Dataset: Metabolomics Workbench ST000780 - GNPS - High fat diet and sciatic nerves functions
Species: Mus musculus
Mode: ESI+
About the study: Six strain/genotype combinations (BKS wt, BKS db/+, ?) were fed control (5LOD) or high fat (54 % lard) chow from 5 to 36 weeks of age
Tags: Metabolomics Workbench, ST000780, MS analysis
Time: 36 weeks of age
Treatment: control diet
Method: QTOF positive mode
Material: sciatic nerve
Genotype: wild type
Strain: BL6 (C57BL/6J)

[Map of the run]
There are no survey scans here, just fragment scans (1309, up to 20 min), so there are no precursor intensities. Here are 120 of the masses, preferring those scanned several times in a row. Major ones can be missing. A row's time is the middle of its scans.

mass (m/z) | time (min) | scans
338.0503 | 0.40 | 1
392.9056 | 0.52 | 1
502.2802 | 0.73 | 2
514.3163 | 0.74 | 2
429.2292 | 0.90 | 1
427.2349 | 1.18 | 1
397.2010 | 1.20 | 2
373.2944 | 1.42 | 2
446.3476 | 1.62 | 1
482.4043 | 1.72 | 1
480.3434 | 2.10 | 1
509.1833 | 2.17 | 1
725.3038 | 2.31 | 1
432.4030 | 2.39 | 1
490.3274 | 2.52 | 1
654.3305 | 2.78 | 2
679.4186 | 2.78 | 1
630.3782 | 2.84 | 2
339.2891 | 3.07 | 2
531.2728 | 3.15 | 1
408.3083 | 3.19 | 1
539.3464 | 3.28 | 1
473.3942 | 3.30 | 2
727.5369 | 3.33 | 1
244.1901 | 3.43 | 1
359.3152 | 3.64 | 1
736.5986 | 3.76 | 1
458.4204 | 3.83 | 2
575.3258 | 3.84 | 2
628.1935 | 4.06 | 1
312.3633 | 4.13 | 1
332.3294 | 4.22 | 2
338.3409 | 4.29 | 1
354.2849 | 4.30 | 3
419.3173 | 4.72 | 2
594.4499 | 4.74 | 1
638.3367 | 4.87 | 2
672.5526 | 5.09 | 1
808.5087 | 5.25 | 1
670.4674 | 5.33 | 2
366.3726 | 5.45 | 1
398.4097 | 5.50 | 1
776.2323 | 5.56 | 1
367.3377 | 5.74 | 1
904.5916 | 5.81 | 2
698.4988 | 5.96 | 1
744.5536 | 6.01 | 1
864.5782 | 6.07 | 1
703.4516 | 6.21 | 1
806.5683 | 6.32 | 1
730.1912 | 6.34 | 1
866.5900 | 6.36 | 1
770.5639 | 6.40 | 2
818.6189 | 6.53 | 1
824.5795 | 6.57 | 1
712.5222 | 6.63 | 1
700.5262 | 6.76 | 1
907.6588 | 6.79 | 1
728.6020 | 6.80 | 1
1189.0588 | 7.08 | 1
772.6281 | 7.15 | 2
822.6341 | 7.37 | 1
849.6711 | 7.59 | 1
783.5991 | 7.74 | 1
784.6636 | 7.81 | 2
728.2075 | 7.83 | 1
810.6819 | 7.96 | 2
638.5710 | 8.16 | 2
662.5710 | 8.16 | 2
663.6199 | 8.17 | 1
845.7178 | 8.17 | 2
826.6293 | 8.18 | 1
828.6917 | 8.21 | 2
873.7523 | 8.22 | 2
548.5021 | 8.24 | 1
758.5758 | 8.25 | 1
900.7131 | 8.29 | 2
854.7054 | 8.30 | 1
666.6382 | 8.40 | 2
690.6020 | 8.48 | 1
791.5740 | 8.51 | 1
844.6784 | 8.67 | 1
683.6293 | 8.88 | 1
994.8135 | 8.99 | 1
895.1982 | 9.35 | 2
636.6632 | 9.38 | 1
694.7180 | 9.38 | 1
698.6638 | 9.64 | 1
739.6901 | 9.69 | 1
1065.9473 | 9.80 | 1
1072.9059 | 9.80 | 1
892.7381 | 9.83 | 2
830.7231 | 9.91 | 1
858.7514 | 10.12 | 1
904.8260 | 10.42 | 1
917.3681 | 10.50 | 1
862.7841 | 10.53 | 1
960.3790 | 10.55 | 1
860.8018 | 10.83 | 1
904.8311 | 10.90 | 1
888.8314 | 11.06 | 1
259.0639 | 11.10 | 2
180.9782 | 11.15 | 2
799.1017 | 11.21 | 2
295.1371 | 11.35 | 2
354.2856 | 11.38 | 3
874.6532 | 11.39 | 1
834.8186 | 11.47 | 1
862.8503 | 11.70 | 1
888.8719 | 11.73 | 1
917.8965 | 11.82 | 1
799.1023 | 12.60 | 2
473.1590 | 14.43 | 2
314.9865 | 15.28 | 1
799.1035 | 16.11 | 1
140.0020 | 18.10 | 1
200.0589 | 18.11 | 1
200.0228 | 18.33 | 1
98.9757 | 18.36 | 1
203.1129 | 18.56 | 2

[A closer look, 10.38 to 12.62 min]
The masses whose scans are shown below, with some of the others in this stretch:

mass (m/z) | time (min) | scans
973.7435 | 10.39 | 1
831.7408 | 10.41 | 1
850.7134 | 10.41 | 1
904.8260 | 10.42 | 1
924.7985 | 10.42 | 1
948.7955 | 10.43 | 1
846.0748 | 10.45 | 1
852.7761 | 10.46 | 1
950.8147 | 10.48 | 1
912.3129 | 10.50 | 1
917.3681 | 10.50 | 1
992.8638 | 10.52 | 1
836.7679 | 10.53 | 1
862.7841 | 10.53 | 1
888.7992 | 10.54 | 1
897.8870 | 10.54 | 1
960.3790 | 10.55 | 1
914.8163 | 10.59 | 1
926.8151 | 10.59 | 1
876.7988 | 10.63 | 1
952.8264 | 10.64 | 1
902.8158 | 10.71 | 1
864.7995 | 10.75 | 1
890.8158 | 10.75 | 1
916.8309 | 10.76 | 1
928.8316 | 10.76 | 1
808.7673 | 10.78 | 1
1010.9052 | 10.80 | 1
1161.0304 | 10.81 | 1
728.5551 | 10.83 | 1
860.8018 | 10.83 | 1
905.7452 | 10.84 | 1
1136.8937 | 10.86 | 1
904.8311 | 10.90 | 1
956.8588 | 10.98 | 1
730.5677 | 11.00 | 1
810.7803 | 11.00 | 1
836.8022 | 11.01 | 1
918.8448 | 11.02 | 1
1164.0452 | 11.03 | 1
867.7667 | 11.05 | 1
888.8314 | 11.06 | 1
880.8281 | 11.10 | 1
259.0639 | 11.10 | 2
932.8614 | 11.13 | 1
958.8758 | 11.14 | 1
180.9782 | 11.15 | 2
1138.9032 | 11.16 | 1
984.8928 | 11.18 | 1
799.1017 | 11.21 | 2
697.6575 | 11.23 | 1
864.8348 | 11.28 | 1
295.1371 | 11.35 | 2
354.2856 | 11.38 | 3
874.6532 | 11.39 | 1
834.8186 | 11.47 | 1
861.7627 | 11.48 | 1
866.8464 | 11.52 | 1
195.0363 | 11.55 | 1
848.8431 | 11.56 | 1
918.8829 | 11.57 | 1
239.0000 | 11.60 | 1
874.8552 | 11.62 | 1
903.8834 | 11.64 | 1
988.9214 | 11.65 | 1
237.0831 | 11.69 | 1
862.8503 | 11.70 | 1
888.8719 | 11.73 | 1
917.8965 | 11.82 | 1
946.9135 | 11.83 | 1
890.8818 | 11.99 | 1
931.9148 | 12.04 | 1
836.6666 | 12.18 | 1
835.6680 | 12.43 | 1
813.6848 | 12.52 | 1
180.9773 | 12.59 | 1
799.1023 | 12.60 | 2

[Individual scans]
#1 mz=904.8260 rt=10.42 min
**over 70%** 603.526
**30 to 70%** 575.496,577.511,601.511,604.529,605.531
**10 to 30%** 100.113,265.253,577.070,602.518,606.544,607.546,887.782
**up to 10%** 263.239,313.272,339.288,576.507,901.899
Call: Composition C57H110NO6+; not identified further. Confidence 0.91.
Fragment ions:
- 606.544 C38H72NO4+
- 604.529 C38H70NO4+
- 603.526 C38H69NO4+•
- 577.511 C36H67NO4+•
- 575.496 C36H65NO4+•
- 339.288 C21H39O3+
- 313.272 C19H37O3+
- 265.253 C18H33O+
- 263.239 C18H31O+

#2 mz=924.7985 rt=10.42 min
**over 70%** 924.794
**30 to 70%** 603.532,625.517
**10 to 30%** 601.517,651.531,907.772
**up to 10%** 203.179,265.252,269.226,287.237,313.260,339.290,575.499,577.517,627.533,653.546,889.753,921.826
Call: [M+NH4]+ of TG 56:6, C59H102O6 (rule-based lipid annotation). Only the total of carbons and double bonds is known.
Fragment ions:
- 924.794 C59H106NO6+ precursor
- 907.772 C59H103O6+
- 627.533 C41H71O4+
- 625.517 C41H69O4+
- 603.532 C39H71O4+
- 601.517 C39H69O4+
- 577.517 C37H69O4+
- 339.290 C21H39O3+
- 287.237 C20H31O+
- 269.226 C20H29+
- 203.179 C15H23+

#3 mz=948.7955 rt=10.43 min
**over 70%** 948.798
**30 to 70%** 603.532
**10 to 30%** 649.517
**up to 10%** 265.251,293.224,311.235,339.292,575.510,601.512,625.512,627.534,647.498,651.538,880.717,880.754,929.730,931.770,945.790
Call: triacylglycerol; TG 58:8; C61H102O6; [M+NH4]+. Only the total of carbons and double bonds is known.
Fragment ions:
- 948.798 C61H106NO6+ precursor
- 651.538 C43H71O4+
- 649.517 C43H69O4+
- 627.534 C41H71O4+
- 603.532 C39H71O4+
- 601.512 C38H67NO4+•
- 339.292 C21H39O3+

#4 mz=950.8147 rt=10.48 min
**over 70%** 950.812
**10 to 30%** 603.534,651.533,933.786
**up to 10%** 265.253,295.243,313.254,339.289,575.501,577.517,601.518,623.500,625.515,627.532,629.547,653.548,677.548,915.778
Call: Composition C61H108NO6+; not identified further. Confidence 1.00.
Fragment ions:
- 950.812 C61H108NO6+ precursor
- 915.778 C61H103O5+
- 677.548 C45H73O4+
- 653.548 C43H73O4+
- 651.533 C43H71O4+
- 627.532 C41H71O4+
- 603.534 C39H71O4+
- 601.518 C39H69O4+
- 577.517 C37H69O4+
- 575.501 C37H67O4+
- 339.289 C21H39O3+
- 313.254 C22H33O+

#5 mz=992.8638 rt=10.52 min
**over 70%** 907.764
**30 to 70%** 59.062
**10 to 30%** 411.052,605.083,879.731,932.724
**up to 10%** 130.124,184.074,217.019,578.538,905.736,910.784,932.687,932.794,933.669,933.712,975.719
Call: Ion formula probably C64H114NO6+. Confidence 0.72.
Fragment ions:
- 910.784 C58H104NO6+
- 907.764 C58H101NO6+•
- 879.731 C56H97NO6+•
- 130.124 C7H16NO+

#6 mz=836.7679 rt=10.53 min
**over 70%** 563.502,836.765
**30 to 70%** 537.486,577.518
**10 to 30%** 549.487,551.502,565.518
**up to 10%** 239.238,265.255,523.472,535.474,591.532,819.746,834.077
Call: triacylglycerol; TG 49:1; C52H98O6; [M+NH4]+.
Fragment ions:
- 836.765 C52H102NO6+ precursor
- 577.518 C37H69O4+
- 565.518 C36H69O4+
- 563.502 C36H67O4+
- 551.502 C35H67O4+
- 549.487 C35H65O4+
- 537.486 C34H65O4+

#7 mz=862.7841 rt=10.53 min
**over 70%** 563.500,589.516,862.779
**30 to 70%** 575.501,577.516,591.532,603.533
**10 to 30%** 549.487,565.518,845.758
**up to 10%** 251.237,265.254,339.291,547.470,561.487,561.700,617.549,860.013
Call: triacylglycerol; TG 51:2; C54H100O6; [M+NH4]+. Sum composition; the individual chains are not resolved.
Fragment ions:
- 862.779 C54H104NO6+ precursor
- 845.758 C54H101O6+
- 617.549 C40H73O4+
- 603.533 C39H71O4+
- 577.516 C37H69O4+
- 575.501 C37H67O4+
- 565.518 C36H69O4+
- 561.487 C36H65O4+
- 549.487 C35H65O4+

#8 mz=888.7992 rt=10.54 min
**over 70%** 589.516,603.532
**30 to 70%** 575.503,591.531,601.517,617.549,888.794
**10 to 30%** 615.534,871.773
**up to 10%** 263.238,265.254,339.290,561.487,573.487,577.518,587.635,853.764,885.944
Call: [M+NH4]+ of TG 53:3, C56H102O6 (rule-based lipid annotation). Sum composition; the individual chains are not resolved.
Fragment ions:
- 888.794 C56H106NO6+ precursor
- 871.773 C56H103O6+
- 617.549 C40H73O4+
- 615.534 C40H71O4+
- 601.517 C39H69O4+
- 575.503 C37H67O4+
- 265.254 C18H33O+

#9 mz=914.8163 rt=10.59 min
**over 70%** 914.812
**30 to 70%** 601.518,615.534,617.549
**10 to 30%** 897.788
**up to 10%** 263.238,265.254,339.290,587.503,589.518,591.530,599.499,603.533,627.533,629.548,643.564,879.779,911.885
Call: Level 3: TG 55:4 | C58H104O6 | [M+NH4]+. Only the total of carbons and double bonds is known.
Fragment ions:
- 914.812 C58H108NO6+ precursor
- 897.788 C58H105O6+
- 629.548 C41H73O4+
- 617.549 C40H73O4+
- 615.534 C40H71O4+
- 603.533 C39H71O4+
- 601.518 C39H69O4+
- 589.518 C38H69O4+
- 587.503 C38H67O4+

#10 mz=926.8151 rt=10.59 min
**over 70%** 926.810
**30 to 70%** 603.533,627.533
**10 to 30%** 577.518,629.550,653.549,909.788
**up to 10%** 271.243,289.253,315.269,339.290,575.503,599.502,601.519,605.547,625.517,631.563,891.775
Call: [M+NH4]+ of TG 56:5, C59H104O6 (rule-based lipid annotation).
Fragment ions:
- 926.810 C59H108NO6+ precursor
- 909.788 C59H105O6+
- 653.549 C43H73O4+
- 629.550 C41H73O4+
- 627.533 C41H71O4+
- 625.517 C41H69O4+
- 603.533 C39H71O4+
- 601.519 C39H69O4+
- 599.502 C39H67O4+
- 577.518 C37H69O4+
- 575.503 C37H67O4+
- 339.290 C21H39O3+
- 315.269 C22H35O+
- 289.253 C20H33O+

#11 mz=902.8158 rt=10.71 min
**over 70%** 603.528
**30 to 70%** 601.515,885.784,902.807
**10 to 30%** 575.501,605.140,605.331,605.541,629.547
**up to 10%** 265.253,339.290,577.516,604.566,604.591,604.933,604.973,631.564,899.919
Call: Precursor ion composition C57H108NO6+; no structure assigned.
Fragment ions:
- 631.564 C41H75O4+
- 629.547 C41H73O4+
- 605.541 C38H71NO4+•
- 604.566 C39H74NO3+
- 577.516 C37H69O4+
- 575.501 C37H67O4+
- 339.290 C21H39O3+
- 265.253 C18H33O+

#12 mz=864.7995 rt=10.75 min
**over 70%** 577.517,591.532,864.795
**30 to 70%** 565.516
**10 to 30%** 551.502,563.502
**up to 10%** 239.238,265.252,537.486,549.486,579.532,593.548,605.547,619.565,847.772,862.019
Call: Level 3: TG 51:1 | C54H102O6 | [M+NH4]+.
Fragment ions:
- 864.795 C54H106NO6+ precursor
- 593.548 C38H73O4+
- 579.532 C37H71O4+
- 577.517 C37H69O4+
- 565.516 C36H69O4+
- 563.502 C36H67O4+
- 551.502 C35H67O4+
- 549.486 C35H65O4+

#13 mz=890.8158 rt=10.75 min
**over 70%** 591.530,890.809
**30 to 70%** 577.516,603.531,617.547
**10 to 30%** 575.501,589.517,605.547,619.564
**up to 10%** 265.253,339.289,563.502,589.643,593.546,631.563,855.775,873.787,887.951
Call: [M+NH4]+ of TG 53:2, C56H104O6 (rule-based lipid annotation).
Fragment ions:
- 873.787 C56H105O6+
- 619.564 C40H75O4+
- 589.517 C38H69O4+
- 575.501 C37H67O4+
- 563.502 C36H67O4+

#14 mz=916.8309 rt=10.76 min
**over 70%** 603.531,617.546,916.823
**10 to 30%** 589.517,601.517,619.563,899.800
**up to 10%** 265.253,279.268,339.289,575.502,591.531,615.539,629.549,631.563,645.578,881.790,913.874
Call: triacylglycerol; TG 55:3; C58H106O6; [M+NH4]+.
Fragment ions:
- 601.517 C39H69O4+
- 589.517 C38H69O4+

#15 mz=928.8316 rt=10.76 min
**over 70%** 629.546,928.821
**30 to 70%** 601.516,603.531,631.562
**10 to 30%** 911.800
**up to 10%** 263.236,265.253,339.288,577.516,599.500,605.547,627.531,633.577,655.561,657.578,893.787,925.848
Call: Ion formula probably C59H110NO6+. This spectrum alone may not be enough to confirm it.

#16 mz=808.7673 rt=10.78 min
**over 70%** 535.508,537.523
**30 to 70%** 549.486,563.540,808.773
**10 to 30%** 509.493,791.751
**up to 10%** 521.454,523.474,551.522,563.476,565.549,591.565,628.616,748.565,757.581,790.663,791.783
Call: Likely formula C51H98O5 ([M+NH4]+, ion C51H102NO5+). Confidence 1.00.
Fragment ions:
- 808.773 C51H102NO5+ precursor
- 791.751 C51H99O5+
- 563.540 C37H71O3+
- 537.523 C35H69O3+
- 535.508 C35H67O3+
- 509.493 C33H65O3+

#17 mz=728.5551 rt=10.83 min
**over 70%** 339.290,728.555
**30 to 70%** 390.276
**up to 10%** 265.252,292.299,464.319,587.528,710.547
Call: Likely formula C41H78NO7P ([M+H]+, ion C41H79NO7P+). Confidence 1.00. Class: Glycerophospholipids.
Fragment ions:
- 728.555 C41H79NO7P+ precursor
- 390.276 C20H41NO4P+
- 339.290 C21H39O3+

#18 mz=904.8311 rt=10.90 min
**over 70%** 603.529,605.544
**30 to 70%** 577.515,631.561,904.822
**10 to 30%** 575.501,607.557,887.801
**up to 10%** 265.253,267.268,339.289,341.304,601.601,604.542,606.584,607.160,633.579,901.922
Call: Precursor ion composition C57H110NO6+; no structure assigned.
Fragment ions:
- 633.579 C41H77O4+
- 605.544 C38H71NO4+•
- 265.253 C18H33O+

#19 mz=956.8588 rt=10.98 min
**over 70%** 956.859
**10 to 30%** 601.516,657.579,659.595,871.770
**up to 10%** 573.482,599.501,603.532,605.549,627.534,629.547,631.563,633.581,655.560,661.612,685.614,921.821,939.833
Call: Composition C61H114NO6+; not identified further. Confidence 1.00.
Fragment ions:
- 956.859 C61H114NO6+ precursor
- 939.833 C61H111O6+
- 871.770 C55H101NO6+•
- 685.614 C45H81O4+
- 661.612 C43H81O4+
- 659.595 C43H79O4+
- 657.579 C43H77O4+
- 633.581 C41H77O4+
- 631.563 C41H75O4+
- 627.534 C41H71O4+
- 605.549 C39H73O4+
- 603.532 C39H71O4+
- 601.516 C39H69O4+
- 599.501 C39H67O4+

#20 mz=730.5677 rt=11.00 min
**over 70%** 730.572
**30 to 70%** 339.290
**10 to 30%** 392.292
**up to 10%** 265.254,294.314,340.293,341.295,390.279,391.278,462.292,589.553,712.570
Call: Likely formula C41H80NO7P ([M+H]+, ion C41H81NO7P+). Confidence 0.99. Class: Glycerophospholipids.
Fragment ions:
- 730.572 C41H81NO7P+ precursor
- 712.570 C41H79NO6P+
- 392.292 C20H43NO4P+
- 339.290 C21H39O3+

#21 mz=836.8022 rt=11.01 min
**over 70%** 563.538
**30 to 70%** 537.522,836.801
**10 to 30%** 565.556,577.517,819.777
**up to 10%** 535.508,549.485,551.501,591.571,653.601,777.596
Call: Mass differences fit NH3 to 819.777. No confident formula. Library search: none. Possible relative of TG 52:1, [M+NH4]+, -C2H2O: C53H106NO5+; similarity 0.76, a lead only.

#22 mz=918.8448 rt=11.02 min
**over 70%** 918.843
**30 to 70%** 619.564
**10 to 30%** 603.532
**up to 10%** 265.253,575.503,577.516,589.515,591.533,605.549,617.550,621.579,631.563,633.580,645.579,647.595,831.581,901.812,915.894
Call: [M+NH4]+ of TG 55:2, C58H108O6 (rule-based lipid annotation).
Fragment ions:
- 918.843 C58H112NO6+ precursor
- 647.595 C42H79O4+
- 645.579 C42H77O4+
- 621.579 C40H77O4+
- 619.564 C40H75O4+
- 617.550 C40H73O4+
- 605.549 C39H73O4+
- 603.532 C39H71O4+
- 591.533 C38H71O4+
- 575.503 C37H67O4+

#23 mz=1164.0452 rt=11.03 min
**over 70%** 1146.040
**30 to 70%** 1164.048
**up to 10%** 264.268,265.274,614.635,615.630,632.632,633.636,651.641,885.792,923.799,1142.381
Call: Ion formula probably C72H140NO9+. The selected precursor is its M+1 isotope peak.

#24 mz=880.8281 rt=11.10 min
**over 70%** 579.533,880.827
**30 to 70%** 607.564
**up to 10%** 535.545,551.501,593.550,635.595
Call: Lipid: TG 52:0 (C55H106O6, [M+NH4]+). Only the total of carbons and double bonds is known.
Fragment ions:
- 880.827 C55H110NO6+ precursor
- 607.564 C39H75O4+
- 579.533 C37H71O4+
- 551.501 C35H67O4+

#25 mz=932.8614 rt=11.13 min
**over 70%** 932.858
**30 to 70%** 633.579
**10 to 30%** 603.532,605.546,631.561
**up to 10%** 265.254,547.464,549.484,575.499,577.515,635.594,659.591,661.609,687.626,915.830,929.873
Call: [M+NH4]+ of TG 56:2, C59H110O6 (rule-based lipid annotation).
Fragment ions:
- 932.858 C59H114NO6+ precursor
- 659.591 C42H77NO4+•
- 633.579 C41H77O4+
- 603.532 C39H71O4+

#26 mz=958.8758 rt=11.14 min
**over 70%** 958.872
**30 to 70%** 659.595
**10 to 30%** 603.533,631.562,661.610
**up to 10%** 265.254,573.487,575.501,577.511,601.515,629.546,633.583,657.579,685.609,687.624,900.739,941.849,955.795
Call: [M+NH4]+ of TG 58:3, C61H112O6 (rule-based lipid annotation).
Fragment ions:
- 958.872 C61H116NO6+ precursor
- 941.849 C61H113O6+
- 661.610 C43H81O4+
- 659.595 C43H79O4+
- 603.533 C39H71O4+
- 575.501 C37H67O4+

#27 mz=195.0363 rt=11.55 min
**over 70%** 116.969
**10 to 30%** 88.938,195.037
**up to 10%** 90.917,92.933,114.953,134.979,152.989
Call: Reads as inorganic or metal-containing ion. Confidence 0.80.

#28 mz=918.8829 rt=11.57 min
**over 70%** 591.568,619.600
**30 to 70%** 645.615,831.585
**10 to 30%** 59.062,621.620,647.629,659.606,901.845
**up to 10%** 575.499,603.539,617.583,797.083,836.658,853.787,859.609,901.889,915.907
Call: Ion formula probably C59H116NO5+.

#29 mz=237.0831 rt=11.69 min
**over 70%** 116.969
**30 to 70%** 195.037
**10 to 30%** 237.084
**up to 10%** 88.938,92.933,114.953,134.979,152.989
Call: Reads as inorganic or metal-containing ion. Confidence 0.93.

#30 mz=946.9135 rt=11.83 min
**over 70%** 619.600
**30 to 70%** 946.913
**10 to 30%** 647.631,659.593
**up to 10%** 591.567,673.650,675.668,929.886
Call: Likely formula C61H116O5 ([M+NH4]+, ion C61H120NO5+). Confidence 1.00.
Fragment ions:
- 946.913 C61H120NO5+ precursor
- 929.886 C61H117O5+
- 647.631 C43H83O3+
- 619.600 C41H79O3+

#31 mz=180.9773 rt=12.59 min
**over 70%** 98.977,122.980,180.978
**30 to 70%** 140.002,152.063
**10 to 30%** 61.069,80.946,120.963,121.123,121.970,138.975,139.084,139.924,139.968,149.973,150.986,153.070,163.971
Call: Reads as inorganic or metal-containing ion. Confidence 0.80.

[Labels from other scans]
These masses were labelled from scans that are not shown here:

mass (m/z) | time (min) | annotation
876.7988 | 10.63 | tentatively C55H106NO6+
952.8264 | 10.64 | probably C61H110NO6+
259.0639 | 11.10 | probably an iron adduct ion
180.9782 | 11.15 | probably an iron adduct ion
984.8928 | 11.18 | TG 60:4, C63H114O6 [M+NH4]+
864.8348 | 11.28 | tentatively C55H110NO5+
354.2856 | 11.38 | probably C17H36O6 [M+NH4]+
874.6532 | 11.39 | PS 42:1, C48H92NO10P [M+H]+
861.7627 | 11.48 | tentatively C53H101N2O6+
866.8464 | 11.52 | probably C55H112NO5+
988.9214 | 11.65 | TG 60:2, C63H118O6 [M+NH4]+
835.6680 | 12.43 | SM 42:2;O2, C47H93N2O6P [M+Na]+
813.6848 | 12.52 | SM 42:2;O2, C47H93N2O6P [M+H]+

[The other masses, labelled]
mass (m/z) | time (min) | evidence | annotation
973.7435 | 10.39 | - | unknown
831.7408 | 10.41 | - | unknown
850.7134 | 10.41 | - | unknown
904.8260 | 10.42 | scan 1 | C57H110NO6+
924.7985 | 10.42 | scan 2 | TG 56:6, C59H102O6 [M+NH4]+
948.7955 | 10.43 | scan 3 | TG 58:8, C61H102O6 [M+NH4]+
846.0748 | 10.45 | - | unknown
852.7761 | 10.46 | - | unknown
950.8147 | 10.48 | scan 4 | C61H108NO6+
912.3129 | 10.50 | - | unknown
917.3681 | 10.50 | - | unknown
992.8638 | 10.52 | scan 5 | tentatively C64H114NO6+
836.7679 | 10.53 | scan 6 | TG 49:1, C52H98O6 [M+NH4]+
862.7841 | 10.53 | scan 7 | TG 51:2, C54H100O6 [M+NH4]+
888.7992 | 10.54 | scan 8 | TG 53:3, C56H102O6 [M+NH4]+
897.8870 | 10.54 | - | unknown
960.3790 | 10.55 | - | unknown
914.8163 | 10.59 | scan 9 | TG 55:4, C58H104O6 [M+NH4]+
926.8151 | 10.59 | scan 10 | TG 56:5, C59H104O6 [M+NH4]+
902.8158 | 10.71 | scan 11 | C57H108NO6+
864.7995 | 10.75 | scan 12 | TG 51:1, C54H102O6 [M+NH4]+
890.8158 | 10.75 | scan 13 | TG 53:2, C56H104O6 [M+NH4]+
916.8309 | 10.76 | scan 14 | TG 55:3, C58H106O6 [M+NH4]+
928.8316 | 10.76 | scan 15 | tentatively C59H110NO6+
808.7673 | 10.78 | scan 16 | probably C51H98O5 [M+NH4]+
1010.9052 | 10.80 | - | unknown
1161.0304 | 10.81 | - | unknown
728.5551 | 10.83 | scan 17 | probably C41H78NO7P [M+H]+
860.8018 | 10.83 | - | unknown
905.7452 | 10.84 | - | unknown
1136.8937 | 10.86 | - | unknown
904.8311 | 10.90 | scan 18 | C57H110NO6+
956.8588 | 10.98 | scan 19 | C61H114NO6+
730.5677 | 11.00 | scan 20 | probably C41H80NO7P [M+H]+
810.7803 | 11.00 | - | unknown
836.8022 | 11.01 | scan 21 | unknown
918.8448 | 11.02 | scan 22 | TG 55:2, C58H108O6 [M+NH4]+
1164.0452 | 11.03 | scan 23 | perhaps an isotope peak of C72H140NO9+
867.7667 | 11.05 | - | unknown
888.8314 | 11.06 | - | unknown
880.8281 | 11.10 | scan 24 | TG 52:0, C55H106O6 [M+NH4]+
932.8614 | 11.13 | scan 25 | TG 56:2, C59H110O6 [M+NH4]+
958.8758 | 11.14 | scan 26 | TG 58:3, C61H112O6 [M+NH4]+
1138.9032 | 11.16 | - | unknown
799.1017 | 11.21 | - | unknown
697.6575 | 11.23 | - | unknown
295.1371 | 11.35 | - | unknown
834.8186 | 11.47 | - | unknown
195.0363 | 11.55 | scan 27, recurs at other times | probably an inorganic or metal-containing ion (perhaps background, or a peak's tail)
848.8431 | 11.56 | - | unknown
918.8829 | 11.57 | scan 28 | tentatively C59H116NO5+
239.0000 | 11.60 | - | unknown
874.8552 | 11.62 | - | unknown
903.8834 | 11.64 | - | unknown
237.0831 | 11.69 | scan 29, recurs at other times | probably an inorganic or metal-containing ion (perhaps background, or a peak's tail)
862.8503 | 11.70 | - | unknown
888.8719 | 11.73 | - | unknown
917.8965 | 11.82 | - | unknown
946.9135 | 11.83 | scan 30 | probably C61H116O5 [M+NH4]+
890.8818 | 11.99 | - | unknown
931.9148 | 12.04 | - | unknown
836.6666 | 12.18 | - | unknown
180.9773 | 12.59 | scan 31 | probably an inorganic or metal-containing ion
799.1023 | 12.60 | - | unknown